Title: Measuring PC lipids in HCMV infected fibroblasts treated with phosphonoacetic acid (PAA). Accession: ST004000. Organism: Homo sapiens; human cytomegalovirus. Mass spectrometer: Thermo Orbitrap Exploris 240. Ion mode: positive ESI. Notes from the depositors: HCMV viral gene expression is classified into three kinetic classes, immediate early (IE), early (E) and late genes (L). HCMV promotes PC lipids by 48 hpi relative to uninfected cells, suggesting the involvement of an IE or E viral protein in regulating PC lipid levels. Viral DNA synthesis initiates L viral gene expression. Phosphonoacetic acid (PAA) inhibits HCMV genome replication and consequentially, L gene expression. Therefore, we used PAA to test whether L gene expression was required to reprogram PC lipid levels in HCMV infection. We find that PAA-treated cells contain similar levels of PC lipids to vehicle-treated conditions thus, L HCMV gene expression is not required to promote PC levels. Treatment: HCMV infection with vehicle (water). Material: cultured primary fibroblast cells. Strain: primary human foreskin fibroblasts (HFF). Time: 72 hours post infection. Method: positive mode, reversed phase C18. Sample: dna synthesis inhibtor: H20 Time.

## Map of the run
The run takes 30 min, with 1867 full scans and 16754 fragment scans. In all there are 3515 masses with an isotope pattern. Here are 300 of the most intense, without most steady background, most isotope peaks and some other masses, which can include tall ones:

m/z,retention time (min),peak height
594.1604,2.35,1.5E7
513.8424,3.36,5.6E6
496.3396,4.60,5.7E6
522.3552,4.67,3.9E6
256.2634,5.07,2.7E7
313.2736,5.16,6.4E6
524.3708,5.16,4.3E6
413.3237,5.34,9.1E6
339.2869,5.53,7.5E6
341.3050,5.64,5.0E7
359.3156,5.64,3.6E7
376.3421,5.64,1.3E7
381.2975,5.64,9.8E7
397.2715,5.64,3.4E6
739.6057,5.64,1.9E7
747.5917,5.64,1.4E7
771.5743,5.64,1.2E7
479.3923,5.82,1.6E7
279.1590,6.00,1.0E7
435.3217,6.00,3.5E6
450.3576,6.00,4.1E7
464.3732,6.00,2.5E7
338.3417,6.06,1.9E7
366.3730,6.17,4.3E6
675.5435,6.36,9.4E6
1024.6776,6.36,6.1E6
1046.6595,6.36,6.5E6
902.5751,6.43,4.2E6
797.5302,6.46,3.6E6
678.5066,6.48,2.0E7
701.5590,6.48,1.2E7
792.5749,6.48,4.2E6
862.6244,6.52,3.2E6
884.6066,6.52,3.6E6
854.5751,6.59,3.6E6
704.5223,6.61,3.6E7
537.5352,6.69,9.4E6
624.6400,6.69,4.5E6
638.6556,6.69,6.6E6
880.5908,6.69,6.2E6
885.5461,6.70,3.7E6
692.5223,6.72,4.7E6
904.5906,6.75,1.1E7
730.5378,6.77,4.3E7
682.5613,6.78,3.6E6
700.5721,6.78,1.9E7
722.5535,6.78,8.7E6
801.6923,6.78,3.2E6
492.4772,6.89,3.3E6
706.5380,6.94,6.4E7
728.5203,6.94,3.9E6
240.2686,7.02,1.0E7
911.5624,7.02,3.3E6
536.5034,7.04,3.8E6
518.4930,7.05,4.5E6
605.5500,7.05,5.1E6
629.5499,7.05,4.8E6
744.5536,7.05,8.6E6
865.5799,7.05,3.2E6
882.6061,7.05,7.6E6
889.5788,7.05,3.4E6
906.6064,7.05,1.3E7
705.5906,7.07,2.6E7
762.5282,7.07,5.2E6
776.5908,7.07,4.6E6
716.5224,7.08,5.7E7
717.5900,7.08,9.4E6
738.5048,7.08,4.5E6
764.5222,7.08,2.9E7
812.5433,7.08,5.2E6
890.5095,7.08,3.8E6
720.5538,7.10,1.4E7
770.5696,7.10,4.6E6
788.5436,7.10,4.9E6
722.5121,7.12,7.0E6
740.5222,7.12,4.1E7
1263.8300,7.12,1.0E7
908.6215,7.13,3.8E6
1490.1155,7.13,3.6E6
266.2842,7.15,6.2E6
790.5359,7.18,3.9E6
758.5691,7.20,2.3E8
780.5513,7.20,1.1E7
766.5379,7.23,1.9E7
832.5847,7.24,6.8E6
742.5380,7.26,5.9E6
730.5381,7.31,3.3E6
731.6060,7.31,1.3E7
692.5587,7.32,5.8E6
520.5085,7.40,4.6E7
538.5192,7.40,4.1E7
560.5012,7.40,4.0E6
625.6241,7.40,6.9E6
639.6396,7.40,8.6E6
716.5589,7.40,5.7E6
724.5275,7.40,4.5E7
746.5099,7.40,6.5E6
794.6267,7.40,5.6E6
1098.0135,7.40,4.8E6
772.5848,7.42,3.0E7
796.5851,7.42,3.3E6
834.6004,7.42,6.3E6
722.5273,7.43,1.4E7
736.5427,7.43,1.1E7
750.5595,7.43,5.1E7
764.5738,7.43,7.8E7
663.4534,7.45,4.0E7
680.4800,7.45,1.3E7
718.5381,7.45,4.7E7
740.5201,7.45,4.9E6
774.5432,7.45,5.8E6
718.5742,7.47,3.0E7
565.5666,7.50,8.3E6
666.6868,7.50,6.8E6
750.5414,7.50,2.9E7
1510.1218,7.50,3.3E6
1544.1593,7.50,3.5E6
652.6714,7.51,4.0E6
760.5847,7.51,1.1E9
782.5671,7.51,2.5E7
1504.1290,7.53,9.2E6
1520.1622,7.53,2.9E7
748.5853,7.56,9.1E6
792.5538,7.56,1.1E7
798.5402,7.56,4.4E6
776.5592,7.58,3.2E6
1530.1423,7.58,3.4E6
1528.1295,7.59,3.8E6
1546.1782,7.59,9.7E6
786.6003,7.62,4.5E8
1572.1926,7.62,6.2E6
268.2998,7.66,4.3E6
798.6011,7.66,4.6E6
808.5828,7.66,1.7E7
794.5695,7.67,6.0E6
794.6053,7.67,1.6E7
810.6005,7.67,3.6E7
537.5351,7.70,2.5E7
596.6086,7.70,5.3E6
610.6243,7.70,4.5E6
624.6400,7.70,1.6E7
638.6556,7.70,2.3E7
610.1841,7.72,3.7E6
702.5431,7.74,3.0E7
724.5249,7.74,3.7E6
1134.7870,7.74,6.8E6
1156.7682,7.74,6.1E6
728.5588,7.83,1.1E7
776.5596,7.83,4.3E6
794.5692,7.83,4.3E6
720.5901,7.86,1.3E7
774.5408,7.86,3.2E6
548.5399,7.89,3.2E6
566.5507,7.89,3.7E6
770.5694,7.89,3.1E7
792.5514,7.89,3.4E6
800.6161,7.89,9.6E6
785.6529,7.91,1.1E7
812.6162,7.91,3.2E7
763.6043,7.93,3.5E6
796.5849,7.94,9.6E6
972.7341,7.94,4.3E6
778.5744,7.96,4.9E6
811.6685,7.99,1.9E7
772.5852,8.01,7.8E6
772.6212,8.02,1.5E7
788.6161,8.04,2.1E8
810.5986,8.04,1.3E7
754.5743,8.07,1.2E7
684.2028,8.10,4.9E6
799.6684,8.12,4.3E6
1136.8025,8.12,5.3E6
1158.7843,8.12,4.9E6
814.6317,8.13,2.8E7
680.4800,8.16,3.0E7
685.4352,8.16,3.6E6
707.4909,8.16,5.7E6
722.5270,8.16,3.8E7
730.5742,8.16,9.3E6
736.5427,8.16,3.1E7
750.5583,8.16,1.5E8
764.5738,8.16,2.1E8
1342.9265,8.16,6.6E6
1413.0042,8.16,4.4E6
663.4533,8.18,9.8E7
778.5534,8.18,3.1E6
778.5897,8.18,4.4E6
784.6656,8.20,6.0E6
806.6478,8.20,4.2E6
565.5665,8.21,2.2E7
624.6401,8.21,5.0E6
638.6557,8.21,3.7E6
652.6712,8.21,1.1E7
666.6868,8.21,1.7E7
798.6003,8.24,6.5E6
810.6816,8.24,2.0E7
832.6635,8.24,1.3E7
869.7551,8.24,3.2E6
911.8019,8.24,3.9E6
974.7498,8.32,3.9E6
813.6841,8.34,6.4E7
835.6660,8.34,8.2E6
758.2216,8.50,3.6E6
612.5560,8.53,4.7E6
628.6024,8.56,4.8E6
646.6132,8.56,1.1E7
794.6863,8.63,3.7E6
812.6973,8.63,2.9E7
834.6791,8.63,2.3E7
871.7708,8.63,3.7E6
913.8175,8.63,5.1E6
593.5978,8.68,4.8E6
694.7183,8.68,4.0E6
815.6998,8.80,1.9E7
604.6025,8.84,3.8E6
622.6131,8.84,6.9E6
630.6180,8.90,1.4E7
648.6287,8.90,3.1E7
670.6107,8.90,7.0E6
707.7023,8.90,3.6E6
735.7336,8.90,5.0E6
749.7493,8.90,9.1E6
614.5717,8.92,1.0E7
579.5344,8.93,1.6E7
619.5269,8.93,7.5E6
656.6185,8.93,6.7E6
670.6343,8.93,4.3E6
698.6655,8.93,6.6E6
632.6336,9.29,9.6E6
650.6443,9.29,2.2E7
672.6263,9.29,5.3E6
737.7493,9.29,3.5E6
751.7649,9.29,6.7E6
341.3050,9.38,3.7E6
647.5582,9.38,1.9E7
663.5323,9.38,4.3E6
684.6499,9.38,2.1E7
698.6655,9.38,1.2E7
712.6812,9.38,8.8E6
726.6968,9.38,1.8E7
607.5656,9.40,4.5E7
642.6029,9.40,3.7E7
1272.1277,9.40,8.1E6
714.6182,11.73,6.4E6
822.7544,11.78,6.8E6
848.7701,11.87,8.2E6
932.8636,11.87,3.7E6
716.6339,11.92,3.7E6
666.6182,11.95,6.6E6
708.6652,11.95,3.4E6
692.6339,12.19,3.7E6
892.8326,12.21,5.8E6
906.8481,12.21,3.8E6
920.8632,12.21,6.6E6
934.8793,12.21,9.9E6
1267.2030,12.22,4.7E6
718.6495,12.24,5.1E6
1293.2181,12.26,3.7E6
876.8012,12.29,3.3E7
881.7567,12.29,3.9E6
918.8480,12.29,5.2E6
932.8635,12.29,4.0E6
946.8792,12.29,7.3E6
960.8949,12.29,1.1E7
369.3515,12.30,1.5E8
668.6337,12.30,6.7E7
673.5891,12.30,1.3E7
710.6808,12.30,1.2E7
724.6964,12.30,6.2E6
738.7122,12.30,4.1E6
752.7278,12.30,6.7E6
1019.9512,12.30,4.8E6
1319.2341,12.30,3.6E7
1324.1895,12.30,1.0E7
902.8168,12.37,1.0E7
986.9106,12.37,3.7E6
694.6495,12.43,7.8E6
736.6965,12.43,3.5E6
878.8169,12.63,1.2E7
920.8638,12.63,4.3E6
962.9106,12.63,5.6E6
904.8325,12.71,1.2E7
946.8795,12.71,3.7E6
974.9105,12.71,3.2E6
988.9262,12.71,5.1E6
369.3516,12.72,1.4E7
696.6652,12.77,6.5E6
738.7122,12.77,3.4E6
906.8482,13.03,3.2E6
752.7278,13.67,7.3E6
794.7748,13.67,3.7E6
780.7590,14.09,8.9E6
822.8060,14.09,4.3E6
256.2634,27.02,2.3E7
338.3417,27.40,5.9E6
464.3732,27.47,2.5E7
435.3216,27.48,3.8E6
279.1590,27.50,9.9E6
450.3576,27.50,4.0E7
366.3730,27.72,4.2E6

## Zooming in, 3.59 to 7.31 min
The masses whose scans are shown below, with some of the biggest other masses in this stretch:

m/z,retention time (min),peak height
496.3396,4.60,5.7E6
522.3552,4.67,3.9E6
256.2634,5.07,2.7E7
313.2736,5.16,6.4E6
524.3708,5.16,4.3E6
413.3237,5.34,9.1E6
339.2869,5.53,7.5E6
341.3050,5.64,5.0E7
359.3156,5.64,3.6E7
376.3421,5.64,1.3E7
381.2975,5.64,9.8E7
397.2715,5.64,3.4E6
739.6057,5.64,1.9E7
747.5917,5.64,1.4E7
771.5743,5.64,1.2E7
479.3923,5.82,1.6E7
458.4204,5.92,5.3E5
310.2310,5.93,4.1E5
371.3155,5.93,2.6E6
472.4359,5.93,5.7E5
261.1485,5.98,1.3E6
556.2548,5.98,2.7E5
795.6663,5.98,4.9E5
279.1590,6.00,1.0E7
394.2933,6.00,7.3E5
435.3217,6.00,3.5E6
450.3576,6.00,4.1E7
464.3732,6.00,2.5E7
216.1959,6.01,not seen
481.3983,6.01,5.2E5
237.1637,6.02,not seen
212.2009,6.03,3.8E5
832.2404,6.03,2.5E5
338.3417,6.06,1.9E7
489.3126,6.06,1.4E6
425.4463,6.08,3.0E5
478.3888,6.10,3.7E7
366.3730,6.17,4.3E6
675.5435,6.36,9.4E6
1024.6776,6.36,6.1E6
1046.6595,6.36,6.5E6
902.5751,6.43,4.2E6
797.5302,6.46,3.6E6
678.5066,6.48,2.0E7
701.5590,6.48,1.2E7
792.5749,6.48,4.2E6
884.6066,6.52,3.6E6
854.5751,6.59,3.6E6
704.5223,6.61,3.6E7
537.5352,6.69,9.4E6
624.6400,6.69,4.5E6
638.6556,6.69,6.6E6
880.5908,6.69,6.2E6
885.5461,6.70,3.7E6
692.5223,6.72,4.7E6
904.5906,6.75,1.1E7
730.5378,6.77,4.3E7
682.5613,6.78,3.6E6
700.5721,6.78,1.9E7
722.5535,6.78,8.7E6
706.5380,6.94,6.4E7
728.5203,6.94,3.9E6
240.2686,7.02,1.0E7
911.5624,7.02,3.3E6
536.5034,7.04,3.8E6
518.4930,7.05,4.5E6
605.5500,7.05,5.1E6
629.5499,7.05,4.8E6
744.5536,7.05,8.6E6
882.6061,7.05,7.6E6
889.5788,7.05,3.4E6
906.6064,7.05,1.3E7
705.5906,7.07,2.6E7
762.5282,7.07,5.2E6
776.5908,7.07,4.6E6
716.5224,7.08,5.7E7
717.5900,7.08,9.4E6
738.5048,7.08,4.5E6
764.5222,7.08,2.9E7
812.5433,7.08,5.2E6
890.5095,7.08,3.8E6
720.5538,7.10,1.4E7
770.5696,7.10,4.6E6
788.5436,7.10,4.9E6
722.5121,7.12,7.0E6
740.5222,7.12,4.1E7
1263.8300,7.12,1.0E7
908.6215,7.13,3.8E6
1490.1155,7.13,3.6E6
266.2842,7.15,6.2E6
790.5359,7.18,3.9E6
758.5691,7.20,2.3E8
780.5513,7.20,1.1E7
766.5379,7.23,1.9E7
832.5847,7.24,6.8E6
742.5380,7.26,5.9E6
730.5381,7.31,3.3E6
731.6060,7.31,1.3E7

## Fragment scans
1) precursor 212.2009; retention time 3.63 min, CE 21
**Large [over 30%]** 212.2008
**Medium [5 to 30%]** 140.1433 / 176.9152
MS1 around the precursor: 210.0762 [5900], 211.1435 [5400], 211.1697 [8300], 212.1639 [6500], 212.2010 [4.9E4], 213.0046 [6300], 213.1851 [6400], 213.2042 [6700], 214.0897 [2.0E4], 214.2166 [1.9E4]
Ion formula C13H26NO+; adduct and structure open. This scan alone may not settle the call.
Annotated peaks: 212.2008: precursor; 140.1433: C9H18N+

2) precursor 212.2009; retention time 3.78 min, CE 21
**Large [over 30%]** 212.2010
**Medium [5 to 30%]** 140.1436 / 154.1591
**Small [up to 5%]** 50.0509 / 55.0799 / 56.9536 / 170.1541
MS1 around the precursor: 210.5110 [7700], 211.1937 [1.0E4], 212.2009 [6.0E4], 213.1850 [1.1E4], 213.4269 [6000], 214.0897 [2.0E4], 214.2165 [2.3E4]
C13H26NO+; most likely C13H25NO as [M+H]+. No structure assigned.
Annotated peaks: 212.2010: precursor; 170.1541: C10H20NO+; 154.1591: C10H20N+; 140.1436: C9H18N+

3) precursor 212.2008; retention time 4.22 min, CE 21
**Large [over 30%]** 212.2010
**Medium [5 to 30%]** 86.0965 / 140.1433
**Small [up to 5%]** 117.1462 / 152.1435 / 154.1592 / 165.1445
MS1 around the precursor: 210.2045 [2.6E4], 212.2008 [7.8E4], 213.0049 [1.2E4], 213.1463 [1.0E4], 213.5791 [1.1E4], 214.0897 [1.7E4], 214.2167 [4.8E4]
Ion formula C13H26NO+; adduct and structure open.
Annotated peaks: 212.2010: precursor; 154.1592: C10H20N+; 152.1435: C10H18N+; 140.1433: C9H18N+; 86.0965: C5H12N+

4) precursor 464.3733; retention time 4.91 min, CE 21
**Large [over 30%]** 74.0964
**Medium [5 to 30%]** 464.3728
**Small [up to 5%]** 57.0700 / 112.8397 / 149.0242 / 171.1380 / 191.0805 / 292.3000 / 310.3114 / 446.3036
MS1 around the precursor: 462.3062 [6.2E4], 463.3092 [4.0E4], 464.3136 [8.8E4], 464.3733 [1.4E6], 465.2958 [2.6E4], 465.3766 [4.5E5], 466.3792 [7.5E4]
Ion formula probably C28H50NO4+.
Annotated peaks: 464.3728: precursor; 292.3000: C20H38N+; 74.0964: C4H12N+

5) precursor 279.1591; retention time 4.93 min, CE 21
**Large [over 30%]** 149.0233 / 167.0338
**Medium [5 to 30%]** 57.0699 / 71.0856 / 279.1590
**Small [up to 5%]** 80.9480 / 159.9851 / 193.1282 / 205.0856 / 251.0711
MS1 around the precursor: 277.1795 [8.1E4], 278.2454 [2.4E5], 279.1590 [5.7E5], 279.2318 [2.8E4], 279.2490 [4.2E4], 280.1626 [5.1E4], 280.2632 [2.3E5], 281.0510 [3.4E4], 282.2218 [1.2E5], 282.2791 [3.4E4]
Tentatively MEHP, CCCCC(CC)COC(=O)c1ccccc1C(=O)O (C16H22O4, [M+H]+). Class: Benzene and substituted derivatives.
Annotated peaks: 279.1590: precursor; 167.0338: C8H7O4+; 149.0233: C8H5O3+; 71.0856: C5H11+; 57.0699: C4H9+
Candidates for C16H22O4 [M+H]+, with the chance of each: MEHP, CCCCC(CC)COC(=O)c1ccccc1C(=O)O (67%); Octyl hydrogen phthalate, CCCCCCCCOC(=O)c1ccccc1C(=O)O (4%); not listed (29%)

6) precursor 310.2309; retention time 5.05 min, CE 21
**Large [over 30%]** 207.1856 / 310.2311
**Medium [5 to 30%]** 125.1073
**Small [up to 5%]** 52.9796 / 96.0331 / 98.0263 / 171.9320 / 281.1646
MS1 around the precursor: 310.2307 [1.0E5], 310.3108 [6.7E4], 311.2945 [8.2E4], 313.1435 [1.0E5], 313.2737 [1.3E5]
Tentative formulas, best first: C17H32N3S+ 0.11. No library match.

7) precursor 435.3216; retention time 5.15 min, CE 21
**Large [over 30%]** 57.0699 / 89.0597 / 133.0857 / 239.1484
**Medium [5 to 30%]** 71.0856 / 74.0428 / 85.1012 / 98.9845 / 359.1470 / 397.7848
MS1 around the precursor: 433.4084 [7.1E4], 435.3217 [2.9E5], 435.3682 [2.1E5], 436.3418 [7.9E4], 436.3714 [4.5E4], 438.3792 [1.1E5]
Formula: undetermined. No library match.

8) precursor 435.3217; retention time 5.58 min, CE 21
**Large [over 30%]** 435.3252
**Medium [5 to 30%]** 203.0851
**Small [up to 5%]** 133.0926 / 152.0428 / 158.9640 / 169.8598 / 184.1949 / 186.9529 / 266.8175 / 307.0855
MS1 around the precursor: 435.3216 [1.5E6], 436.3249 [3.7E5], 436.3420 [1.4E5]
Tentative formulas, best first: C25H43N2O4+ 0.18. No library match.

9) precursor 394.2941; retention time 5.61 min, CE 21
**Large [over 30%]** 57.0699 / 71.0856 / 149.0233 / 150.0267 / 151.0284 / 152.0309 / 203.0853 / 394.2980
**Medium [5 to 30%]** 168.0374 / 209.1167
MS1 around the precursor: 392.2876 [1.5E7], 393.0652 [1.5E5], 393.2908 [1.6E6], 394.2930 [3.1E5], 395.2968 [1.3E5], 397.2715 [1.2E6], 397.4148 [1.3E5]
Formula: undetermined. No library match.

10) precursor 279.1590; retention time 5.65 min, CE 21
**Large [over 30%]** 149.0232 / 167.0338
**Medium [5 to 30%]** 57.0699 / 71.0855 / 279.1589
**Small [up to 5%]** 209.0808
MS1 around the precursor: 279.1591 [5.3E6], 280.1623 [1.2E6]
Tentatively MEHP, CCCCC(CC)COC(=O)c1ccccc1C(=O)O (C16H22O4, [M+H]+). Class: Benzene and substituted derivatives.
Annotated peaks: 279.1589: precursor; 167.0338: C8H7O4+; 149.0232: C8H5O3+; 71.0855: C5H11+; 57.0699: C4H9+
Candidates for C16H22O4 [M+H]+, with the chance of each: MEHP, CCCCC(CC)COC(=O)c1ccccc1C(=O)O (67%); Octyl hydrogen phthalate, CCCCCCCCOC(=O)c1ccccc1C(=O)O (4%); not listed (29%)

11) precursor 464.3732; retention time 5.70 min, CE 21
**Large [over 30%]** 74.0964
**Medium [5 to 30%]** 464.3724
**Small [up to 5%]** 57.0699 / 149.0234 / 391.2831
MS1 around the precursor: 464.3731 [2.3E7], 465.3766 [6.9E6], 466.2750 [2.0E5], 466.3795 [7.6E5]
Ion formula probably C28H50NO4+.
Annotated peaks: 464.3724: precursor; 74.0964: C4H12N+

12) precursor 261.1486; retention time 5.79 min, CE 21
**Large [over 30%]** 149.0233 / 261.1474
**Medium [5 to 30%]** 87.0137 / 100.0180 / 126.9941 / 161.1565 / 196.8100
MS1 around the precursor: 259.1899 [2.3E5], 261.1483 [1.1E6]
Ion formula C16H21O3+; adduct and structure open. This ion alone may not settle the call.

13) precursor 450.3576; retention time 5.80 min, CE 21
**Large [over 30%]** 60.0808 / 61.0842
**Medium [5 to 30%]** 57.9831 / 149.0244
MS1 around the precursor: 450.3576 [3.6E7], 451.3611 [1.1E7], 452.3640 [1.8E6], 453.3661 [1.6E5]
Ion formula C27H48NO4+; adduct and structure open. This scan alone may not settle the call.
Annotated peaks: 60.0808: C3H10N+

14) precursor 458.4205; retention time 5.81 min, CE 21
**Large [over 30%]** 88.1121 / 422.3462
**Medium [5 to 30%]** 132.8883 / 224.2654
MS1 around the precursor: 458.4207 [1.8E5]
Ion formula probably C27H56NO4+.
Annotated peaks: 88.1121: C5H14N+

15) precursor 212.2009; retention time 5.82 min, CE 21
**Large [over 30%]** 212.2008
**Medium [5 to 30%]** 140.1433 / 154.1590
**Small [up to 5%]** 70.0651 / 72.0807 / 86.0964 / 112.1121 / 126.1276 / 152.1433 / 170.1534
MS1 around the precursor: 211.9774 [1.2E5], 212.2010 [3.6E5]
Ion formula C13H26NO+; adduct and structure open.
Annotated peaks: 212.2008: precursor; 170.1534: C10H20NO+; 154.1590: C10H20N+; 152.1433: C10H18N+; 140.1433: C9H18N+; 126.1276: C8H16N+; 112.1121: C7H14N+; 86.0964: C5H12N+; 72.0807: C4H10N+; 70.0651: C4H8N+

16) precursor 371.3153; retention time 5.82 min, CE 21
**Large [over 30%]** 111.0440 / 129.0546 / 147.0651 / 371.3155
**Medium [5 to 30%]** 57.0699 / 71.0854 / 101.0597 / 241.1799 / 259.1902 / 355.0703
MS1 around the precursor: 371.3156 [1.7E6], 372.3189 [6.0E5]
Di(2-ethylhexyl) adipate, C22H42O4, [M+H]+, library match (level 2). SMILES CCCCC(CC)COC(=O)CCCCC(=O)OCC(CC)CCCC. Belongs to Lipids and lipid-like molecules / Fatty Acyls.
Annotated peaks: 371.3155: precursor; 259.1902: C14H27O4+ (piece *OC(=O)CCCCC(=O)OCC(CC)CCCC); 241.1799: C14H25O3+ (piece *C(=O)CCCCC(=O)OCC(CC)CCCC); 147.0651: C6H11O4+; 129.0546: C6H9O3+; 111.0440: C6H7O2+; 101.0597: C5H9O2+; 71.0854: C5H11+; 57.0699: C4H9+ (piece *CCCC)

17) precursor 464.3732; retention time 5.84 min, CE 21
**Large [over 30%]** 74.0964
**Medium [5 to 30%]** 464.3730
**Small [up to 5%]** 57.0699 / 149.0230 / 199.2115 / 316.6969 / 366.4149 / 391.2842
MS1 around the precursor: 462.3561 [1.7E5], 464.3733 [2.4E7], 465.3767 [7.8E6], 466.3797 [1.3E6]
Ion formula probably C28H50NO4+.
Annotated peaks: 464.3730: precursor; 74.0964: C4H12N+

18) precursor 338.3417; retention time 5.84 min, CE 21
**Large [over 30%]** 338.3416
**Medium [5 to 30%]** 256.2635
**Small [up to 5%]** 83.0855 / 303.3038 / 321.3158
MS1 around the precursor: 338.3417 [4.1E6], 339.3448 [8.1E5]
C22H44NO+; most likely C22H43NO as [M+H]+. No structure assigned.
Annotated peaks: 338.3416: precursor; 321.3158: C22H41O+; 303.3038: C22H39+; 256.2635: C16H34NO+; 83.0855: C6H11+
Candidates for C22H43NO [M+H]+, with the chance of each: N-cyclohexylhexadecanamide, CCCCCCCCCCCCCCCC(=O)NC1CCCCC1 (11%); not listed (89%)

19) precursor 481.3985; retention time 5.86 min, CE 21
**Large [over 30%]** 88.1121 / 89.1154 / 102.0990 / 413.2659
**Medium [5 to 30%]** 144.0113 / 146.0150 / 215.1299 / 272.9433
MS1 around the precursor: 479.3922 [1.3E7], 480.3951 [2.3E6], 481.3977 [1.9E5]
Ion formula probably C28H53N2O4+. This ion alone may not settle the call. Much of the strong signal is not assigned to this ion.

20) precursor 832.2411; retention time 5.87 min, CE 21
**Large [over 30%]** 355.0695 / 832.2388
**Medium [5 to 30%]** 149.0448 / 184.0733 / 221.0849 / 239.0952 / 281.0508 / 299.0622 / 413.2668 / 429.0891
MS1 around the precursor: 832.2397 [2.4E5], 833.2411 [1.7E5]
Formula: undetermined. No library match.

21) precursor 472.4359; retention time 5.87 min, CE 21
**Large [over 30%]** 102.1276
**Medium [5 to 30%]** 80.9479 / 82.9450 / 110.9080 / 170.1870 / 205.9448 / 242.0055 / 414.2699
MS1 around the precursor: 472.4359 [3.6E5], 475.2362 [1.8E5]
Tentative formulas, best first: C28H58NO4+ 0.15. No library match.

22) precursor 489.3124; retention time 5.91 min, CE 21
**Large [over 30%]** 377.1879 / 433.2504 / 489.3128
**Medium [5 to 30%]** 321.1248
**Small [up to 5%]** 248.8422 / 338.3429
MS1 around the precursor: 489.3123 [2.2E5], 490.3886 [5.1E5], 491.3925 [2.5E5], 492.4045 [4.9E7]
C29H46O4P+; most likely C29H45O4P as [M+H]+. No structure assigned.
Annotated peaks: 489.3128: precursor; 433.2504: C25H38O4P+; 377.1879: C21H30O4P+; 321.1248: C17H22O4P+
Candidates for C29H45O4P [M+H]+, with the chance of each: bis(2,4-ditert-butylphenyl) methyl phosphate, COP(=O)(Oc1ccc(C(C)(C)C)cc1C(C)(C)C)Oc1ccc(C(C)(C)C)cc1C(C)(C)C (21%); not listed (79%)

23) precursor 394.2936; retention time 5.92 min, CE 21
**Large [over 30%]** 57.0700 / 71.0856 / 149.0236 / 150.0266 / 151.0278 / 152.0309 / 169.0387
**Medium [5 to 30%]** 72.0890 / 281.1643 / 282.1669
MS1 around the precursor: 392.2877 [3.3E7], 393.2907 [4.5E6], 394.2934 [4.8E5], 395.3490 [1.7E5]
Formula: undetermined. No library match.

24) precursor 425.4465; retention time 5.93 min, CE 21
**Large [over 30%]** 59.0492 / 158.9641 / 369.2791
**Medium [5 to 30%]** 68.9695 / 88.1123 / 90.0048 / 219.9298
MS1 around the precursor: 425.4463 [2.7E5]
Formula: undetermined. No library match.

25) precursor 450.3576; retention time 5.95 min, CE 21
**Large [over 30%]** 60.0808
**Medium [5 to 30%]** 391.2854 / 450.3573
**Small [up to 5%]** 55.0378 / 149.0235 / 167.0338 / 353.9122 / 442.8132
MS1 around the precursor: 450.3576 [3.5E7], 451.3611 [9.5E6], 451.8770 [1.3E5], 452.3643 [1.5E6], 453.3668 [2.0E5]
Ion formula C27H48NO4+; adduct and structure open.
Annotated peaks: 450.3573: precursor; 60.0808: C3H10N+

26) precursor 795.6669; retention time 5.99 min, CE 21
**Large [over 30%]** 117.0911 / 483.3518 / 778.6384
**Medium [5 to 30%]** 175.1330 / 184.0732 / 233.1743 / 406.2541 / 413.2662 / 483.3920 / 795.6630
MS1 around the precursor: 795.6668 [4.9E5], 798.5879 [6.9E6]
Ion formula probably C46H92NaO8+. This ion alone may not settle the call.

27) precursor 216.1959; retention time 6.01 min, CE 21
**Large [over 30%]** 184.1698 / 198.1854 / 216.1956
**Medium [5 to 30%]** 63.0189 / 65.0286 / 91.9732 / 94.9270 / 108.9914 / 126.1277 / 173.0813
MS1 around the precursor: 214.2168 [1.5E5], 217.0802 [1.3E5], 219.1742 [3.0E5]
C12H26NO2+; most likely C12H25NO2 as [M+H]+. No structure assigned.
Annotated peaks: 216.1956: precursor; 198.1854: C12H24NO+; 184.1698: C11H22NO+; 126.1277: C8H16N+

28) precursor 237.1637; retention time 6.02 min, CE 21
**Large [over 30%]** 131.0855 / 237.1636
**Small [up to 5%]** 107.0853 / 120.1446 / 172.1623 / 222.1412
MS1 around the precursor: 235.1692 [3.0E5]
Ion formula C18H21+; adduct and structure open.
Annotated peaks: 237.1636: precursor; 131.0855: C10H11+; 107.0853: C8H11+

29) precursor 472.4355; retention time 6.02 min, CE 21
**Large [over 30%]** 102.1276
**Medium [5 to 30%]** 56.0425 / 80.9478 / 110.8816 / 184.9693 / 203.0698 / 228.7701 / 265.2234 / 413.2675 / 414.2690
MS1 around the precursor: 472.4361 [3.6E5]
Tentative formulas, best first: C28H58NO4+ 0.27. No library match.

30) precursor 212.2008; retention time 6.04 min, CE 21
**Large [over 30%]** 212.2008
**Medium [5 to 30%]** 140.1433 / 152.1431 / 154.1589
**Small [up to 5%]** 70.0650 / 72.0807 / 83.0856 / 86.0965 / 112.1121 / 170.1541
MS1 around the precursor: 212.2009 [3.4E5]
Ion formula C13H26NO+; adduct and structure open.
Annotated peaks: 212.2008: precursor; 170.1541: C10H20NO+; 154.1589: C10H20N+; 152.1431: C10H18N+; 140.1433: C9H18N+; 112.1121: C7H14N+; 86.0965: C5H12N+; 83.0856: C6H11+; 72.0807: C4H10N+; 70.0650: C4H8N+

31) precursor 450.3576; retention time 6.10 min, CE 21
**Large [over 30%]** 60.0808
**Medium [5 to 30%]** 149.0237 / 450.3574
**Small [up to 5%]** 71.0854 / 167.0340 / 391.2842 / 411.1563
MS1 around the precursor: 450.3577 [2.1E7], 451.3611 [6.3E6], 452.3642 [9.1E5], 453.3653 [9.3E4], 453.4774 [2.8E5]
Ion formula C27H48NO4+; adduct and structure open.
Annotated peaks: 450.3574: precursor; 391.2842: C24H39O4+; 149.0237: C8H5O3+; 60.0808: C3H10N+

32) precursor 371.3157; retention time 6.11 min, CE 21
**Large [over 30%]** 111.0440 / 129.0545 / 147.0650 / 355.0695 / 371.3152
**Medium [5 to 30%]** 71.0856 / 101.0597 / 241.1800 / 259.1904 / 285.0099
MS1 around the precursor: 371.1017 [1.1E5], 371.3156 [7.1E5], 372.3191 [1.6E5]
C22H42O4, [M+H]+: Di(2-ethylhexyl) adipate or an isomer (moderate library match). CCCCC(CC)COC(=O)CCCCC(=O)OCC(CC)CCCC.
Annotated peaks: 371.3152: precursor; 259.1904: C14H27O4+; 241.1800: C14H25O3+; 147.0650: C6H11O4+; 129.0545: C6H9O3+; 111.0440: C6H7O2+; 101.0597: C5H9O2+; 71.0856: C5H11+

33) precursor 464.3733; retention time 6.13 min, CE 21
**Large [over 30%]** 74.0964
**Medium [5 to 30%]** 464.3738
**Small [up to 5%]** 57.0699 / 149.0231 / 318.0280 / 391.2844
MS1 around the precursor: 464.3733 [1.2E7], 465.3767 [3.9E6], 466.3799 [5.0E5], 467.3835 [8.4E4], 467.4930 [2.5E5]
Ion formula probably C28H50NO4+.
Annotated peaks: 464.3738: precursor; 74.0964: C4H12N+

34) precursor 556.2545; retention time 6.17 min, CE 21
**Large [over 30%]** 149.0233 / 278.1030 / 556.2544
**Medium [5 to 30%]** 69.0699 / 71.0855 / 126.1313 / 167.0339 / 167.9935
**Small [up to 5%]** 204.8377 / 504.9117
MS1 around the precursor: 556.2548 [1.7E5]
Formula: undetermined. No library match.

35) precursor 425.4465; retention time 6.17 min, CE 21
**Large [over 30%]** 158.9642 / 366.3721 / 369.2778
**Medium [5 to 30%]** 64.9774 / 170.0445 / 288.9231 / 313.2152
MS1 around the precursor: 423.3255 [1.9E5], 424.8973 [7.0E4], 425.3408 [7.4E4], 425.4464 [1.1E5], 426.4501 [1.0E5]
Neutral losses: C3H9N to 366.3721. Formula: undetermined. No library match. The spectrum may be mixed.

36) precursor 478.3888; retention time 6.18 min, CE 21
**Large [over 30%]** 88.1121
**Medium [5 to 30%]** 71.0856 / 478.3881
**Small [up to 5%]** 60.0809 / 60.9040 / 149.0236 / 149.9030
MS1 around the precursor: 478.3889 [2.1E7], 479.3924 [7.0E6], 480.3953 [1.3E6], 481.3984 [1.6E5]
Ion formula probably C29H52NO4+.
Annotated peaks: 478.3881: precursor; 88.1121: C5H14N+; 71.0856: C5H11+

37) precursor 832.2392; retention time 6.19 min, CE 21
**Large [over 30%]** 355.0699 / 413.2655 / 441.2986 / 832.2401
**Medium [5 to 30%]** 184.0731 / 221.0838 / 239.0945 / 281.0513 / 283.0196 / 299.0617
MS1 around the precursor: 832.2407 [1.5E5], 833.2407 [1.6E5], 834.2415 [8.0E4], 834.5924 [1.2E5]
Formula: undetermined. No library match.

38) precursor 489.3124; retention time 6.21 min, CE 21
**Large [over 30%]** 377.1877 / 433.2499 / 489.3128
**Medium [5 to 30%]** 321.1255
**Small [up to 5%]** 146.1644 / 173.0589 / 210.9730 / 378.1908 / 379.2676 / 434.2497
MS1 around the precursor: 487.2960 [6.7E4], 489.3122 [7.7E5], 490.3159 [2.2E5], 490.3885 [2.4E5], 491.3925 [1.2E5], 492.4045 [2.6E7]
C29H46O4P+; most likely C29H45O4P as [M+H]+. No structure assigned.
Annotated peaks: 489.3128: precursor; 433.2499: C25H38O4P+; 377.1877: C21H30O4P+; 321.1255: C17H22O4P+
Candidates for C29H45O4P [M+H]+, with the chance of each: bis(2,4-ditert-butylphenyl) methyl phosphate, COP(=O)(Oc1ccc(C(C)(C)C)cc1C(C)(C)C)Oc1ccc(C(C)(C)C)cc1C(C)(C)C (21%); not listed (79%)

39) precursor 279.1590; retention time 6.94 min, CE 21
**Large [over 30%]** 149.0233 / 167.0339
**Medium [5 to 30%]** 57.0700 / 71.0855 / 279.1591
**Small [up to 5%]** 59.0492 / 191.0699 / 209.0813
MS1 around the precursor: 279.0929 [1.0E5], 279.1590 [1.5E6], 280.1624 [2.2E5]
Tentatively MEHP, CCCCC(CC)COC(=O)c1ccccc1C(=O)O (C16H22O4, [M+H]+). Class: Benzene and substituted derivatives.
Annotated peaks: 279.1591: precursor; 167.0339: C8H7O4+; 149.0233: C8H5O3+; 71.0855: C5H11+; 57.0700: C4H9+
Candidates for C16H22O4 [M+H]+, with the chance of each: MEHP, CCCCC(CC)COC(=O)c1ccccc1C(=O)O (67%); Octyl hydrogen phthalate, CCCCCCCCOC(=O)c1ccccc1C(=O)O (4%); not listed (29%)

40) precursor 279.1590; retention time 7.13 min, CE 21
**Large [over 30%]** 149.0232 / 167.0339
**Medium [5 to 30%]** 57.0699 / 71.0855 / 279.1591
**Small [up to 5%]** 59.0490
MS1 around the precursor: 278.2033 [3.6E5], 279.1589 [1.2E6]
Tentatively MEHP, CCCCC(CC)COC(=O)c1ccccc1C(=O)O (C16H22O4, [M+H]+). Class: Benzene and substituted derivatives.
Annotated peaks: 279.1591: precursor; 167.0339: C8H7O4+; 149.0232: C8H5O3+; 71.0855: C5H11+; 57.0699: C4H9+
Candidates for C16H22O4 [M+H]+, with the chance of each: MEHP, CCCCC(CC)COC(=O)c1ccccc1C(=O)O (67%); Octyl hydrogen phthalate, CCCCCCCCOC(=O)c1ccccc1C(=O)O (4%); not listed (29%)

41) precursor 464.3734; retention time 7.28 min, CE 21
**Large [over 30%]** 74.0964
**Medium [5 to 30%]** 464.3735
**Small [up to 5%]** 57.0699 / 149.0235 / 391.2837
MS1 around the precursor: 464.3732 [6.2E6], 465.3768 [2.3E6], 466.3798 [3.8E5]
Ion formula probably C28H50NO4+.
Annotated peaks: 464.3735: precursor; 74.0964: C4H12N+

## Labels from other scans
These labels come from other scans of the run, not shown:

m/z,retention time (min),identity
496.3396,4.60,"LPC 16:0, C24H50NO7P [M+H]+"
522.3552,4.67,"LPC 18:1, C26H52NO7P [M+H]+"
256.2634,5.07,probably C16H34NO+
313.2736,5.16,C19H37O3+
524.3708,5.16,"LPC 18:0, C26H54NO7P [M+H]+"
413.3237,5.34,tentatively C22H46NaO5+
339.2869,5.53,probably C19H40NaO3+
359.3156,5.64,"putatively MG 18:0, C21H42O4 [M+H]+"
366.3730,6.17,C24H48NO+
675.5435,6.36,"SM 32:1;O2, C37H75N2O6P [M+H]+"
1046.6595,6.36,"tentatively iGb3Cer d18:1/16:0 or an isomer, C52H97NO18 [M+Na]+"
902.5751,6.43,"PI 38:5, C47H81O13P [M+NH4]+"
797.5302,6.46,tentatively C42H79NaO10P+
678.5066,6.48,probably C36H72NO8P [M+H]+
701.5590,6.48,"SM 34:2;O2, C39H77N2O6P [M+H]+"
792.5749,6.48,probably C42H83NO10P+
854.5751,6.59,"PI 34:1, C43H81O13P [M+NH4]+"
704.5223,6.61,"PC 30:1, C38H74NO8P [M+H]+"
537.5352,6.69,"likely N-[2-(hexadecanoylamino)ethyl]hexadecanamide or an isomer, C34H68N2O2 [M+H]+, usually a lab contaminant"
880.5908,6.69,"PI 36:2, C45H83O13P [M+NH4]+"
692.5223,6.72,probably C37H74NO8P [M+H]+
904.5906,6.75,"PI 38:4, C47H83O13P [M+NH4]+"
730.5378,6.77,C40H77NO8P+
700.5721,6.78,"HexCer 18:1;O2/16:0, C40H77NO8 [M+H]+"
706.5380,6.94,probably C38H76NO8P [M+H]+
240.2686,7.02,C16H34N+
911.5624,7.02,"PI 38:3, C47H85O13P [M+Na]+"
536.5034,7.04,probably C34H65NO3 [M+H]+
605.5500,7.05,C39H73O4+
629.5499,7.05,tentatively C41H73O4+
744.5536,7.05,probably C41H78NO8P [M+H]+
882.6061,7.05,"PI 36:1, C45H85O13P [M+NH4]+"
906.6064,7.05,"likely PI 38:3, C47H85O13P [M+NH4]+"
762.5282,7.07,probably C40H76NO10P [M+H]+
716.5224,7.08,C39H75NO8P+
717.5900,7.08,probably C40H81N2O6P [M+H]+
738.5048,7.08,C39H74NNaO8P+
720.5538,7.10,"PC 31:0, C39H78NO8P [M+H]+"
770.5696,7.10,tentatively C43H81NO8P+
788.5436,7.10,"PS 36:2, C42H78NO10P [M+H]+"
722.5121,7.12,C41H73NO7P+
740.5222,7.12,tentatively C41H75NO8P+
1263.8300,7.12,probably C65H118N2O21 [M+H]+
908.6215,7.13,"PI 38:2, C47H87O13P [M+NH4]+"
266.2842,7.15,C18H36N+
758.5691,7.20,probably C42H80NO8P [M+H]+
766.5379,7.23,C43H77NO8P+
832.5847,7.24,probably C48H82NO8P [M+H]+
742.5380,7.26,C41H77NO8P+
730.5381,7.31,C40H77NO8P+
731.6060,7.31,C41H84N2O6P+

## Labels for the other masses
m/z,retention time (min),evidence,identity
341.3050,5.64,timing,probably [M+H-H2O]+ of the molecule that gives 359.3156 (putatively MG 18:0)
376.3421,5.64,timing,probably [M+NH4]+ of the molecule that gives 359.3156 (putatively MG 18:0)
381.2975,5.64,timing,probably [M+Na]+ of the molecule that gives 359.3156 (putatively MG 18:0)
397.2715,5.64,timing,probably [M+K]+ of the molecule that gives 359.3156 (putatively MG 18:0)
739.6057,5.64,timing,probably [2M+Na]+ of the molecule that gives 359.3156 (putatively MG 18:0)
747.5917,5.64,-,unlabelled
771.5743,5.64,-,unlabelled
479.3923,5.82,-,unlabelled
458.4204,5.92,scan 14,tentatively C27H56NO4+
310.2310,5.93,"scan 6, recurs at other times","unlabelled (perhaps background, or a peak's tail)"
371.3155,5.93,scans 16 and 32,"putatively Di(2-ethylhexyl) adipate, C22H42O4 [M+H]+, usually a lab contaminant"
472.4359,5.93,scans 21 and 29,unlabelled
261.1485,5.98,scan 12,probably C16H21O3+
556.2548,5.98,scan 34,unlabelled
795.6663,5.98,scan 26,tentatively C46H92NaO8+
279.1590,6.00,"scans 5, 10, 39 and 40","tentatively MEHP, C16H22O4 [M+H]+, usually a lab contaminant"
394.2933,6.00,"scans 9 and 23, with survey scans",probably an isotope peak of 391.2842
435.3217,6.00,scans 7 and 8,unlabelled
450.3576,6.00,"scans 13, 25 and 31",probably C27H48NO4+
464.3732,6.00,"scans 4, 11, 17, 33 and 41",tentatively C28H50NO4+
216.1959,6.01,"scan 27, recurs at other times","probably C12H25NO2 [M+H]+ (not in the survey scan, so doubtful) (perhaps background, or a peak's tail)"
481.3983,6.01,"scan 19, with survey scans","probably an isotope peak of 479.3923, and not the ion that its scan alone suggests"
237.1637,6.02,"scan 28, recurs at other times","C18H21+ (not in the survey scan, so doubtful) (perhaps background, or a peak's tail)"
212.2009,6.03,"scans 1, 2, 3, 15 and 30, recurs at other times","probably C13H25NO [M+H]+ (perhaps background, or a peak's tail)"
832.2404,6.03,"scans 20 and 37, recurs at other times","unlabelled (perhaps background, or a peak's tail)"
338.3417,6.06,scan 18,probably C22H43NO [M+H]+
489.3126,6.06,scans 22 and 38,probably C29H45O4P [M+H]+
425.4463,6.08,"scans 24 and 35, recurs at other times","unlabelled (perhaps background, or a peak's tail)"
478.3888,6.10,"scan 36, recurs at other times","tentatively C29H52NO4+ (perhaps background, or a peak's tail)"
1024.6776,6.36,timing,probably [M+H]+ of the molecule that gives 1046.6595 (tentatively iGb3Cer d18:1/16:0 or an isomer)
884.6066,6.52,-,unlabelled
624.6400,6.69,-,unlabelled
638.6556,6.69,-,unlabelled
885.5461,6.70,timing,probably [M+Na]+ of the molecule that gives 880.5908 (PI 36:2)
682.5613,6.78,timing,probably [M+H-H2O]+ of the molecule that gives 700.5721 (HexCer 18:1;O2/16:0)
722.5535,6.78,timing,probably [M+Na]+ of the molecule that gives 700.5721 (HexCer 18:1;O2/16:0)
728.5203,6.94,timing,probably [M+Na]+ of the molecule that gives 706.5380 (C38H76NO8P)
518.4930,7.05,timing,probably [M+H-H2O]+ of the molecule that gives 536.5034 (C34H65NO3)
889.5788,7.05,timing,probably [M+H]+ of the molecule that gives 906.6064 (likely PI 38:3)
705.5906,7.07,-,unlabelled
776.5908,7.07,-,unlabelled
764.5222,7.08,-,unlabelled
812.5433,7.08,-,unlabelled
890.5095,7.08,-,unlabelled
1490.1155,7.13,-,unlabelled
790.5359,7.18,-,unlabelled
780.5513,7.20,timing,probably [M+Na]+ of the molecule that gives 758.5691 (C42H80NO8P)

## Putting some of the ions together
- At 5.64 min, 6 masses probably come from one molecule, putatively MG 18:0 (C21H42O4): 359.3156 [M+H]+, 381.2975 [M+Na]+, 376.3421 [M+NH4]+, 397.2715 [M+K]+, 341.3050 [M+H-H2O]+ and 739.6057 [2M+Na]+.
- At 6.36 min, 2 masses probably come from one molecule, tentatively iGb3Cer d18:1/16:0 or an isomer (C52H97NO18): 1046.6595 [M+Na]+ and 1024.6776 [M+H]+.
- At 6.69 min, 2 masses probably come from one molecule, PI 36:2 (C45H83O13P): 880.5908 [M+NH4]+ and 885.5461 [M+Na]+.
- At 6.78 min, 3 masses probably come from one molecule, HexCer 18:1;O2/16:0 (C40H77NO8): 700.5721 [M+H]+, 722.5535 [M+Na]+ and 682.5613 [M+H-H2O]+.
- At 6.94 min, 2 masses probably come from one molecule, C38H76NO8P: 706.5380 [M+H]+ and 728.5203 [M+Na]+.
- At 7.04 min, 2 masses probably come from one molecule, C34H65NO3: 536.5034 [M+H]+ and 518.4930 [M+H-H2O]+.
- At 7.05 min, 2 masses probably come from one molecule, likely PI 38:3 (C47H85O13P): 906.6064 [M+NH4]+ and 889.5788 [M+H]+.
- At 7.20 min, 2 masses probably come from one molecule, C42H80NO8P: 758.5691 [M+H]+ and 780.5513 [M+Na]+.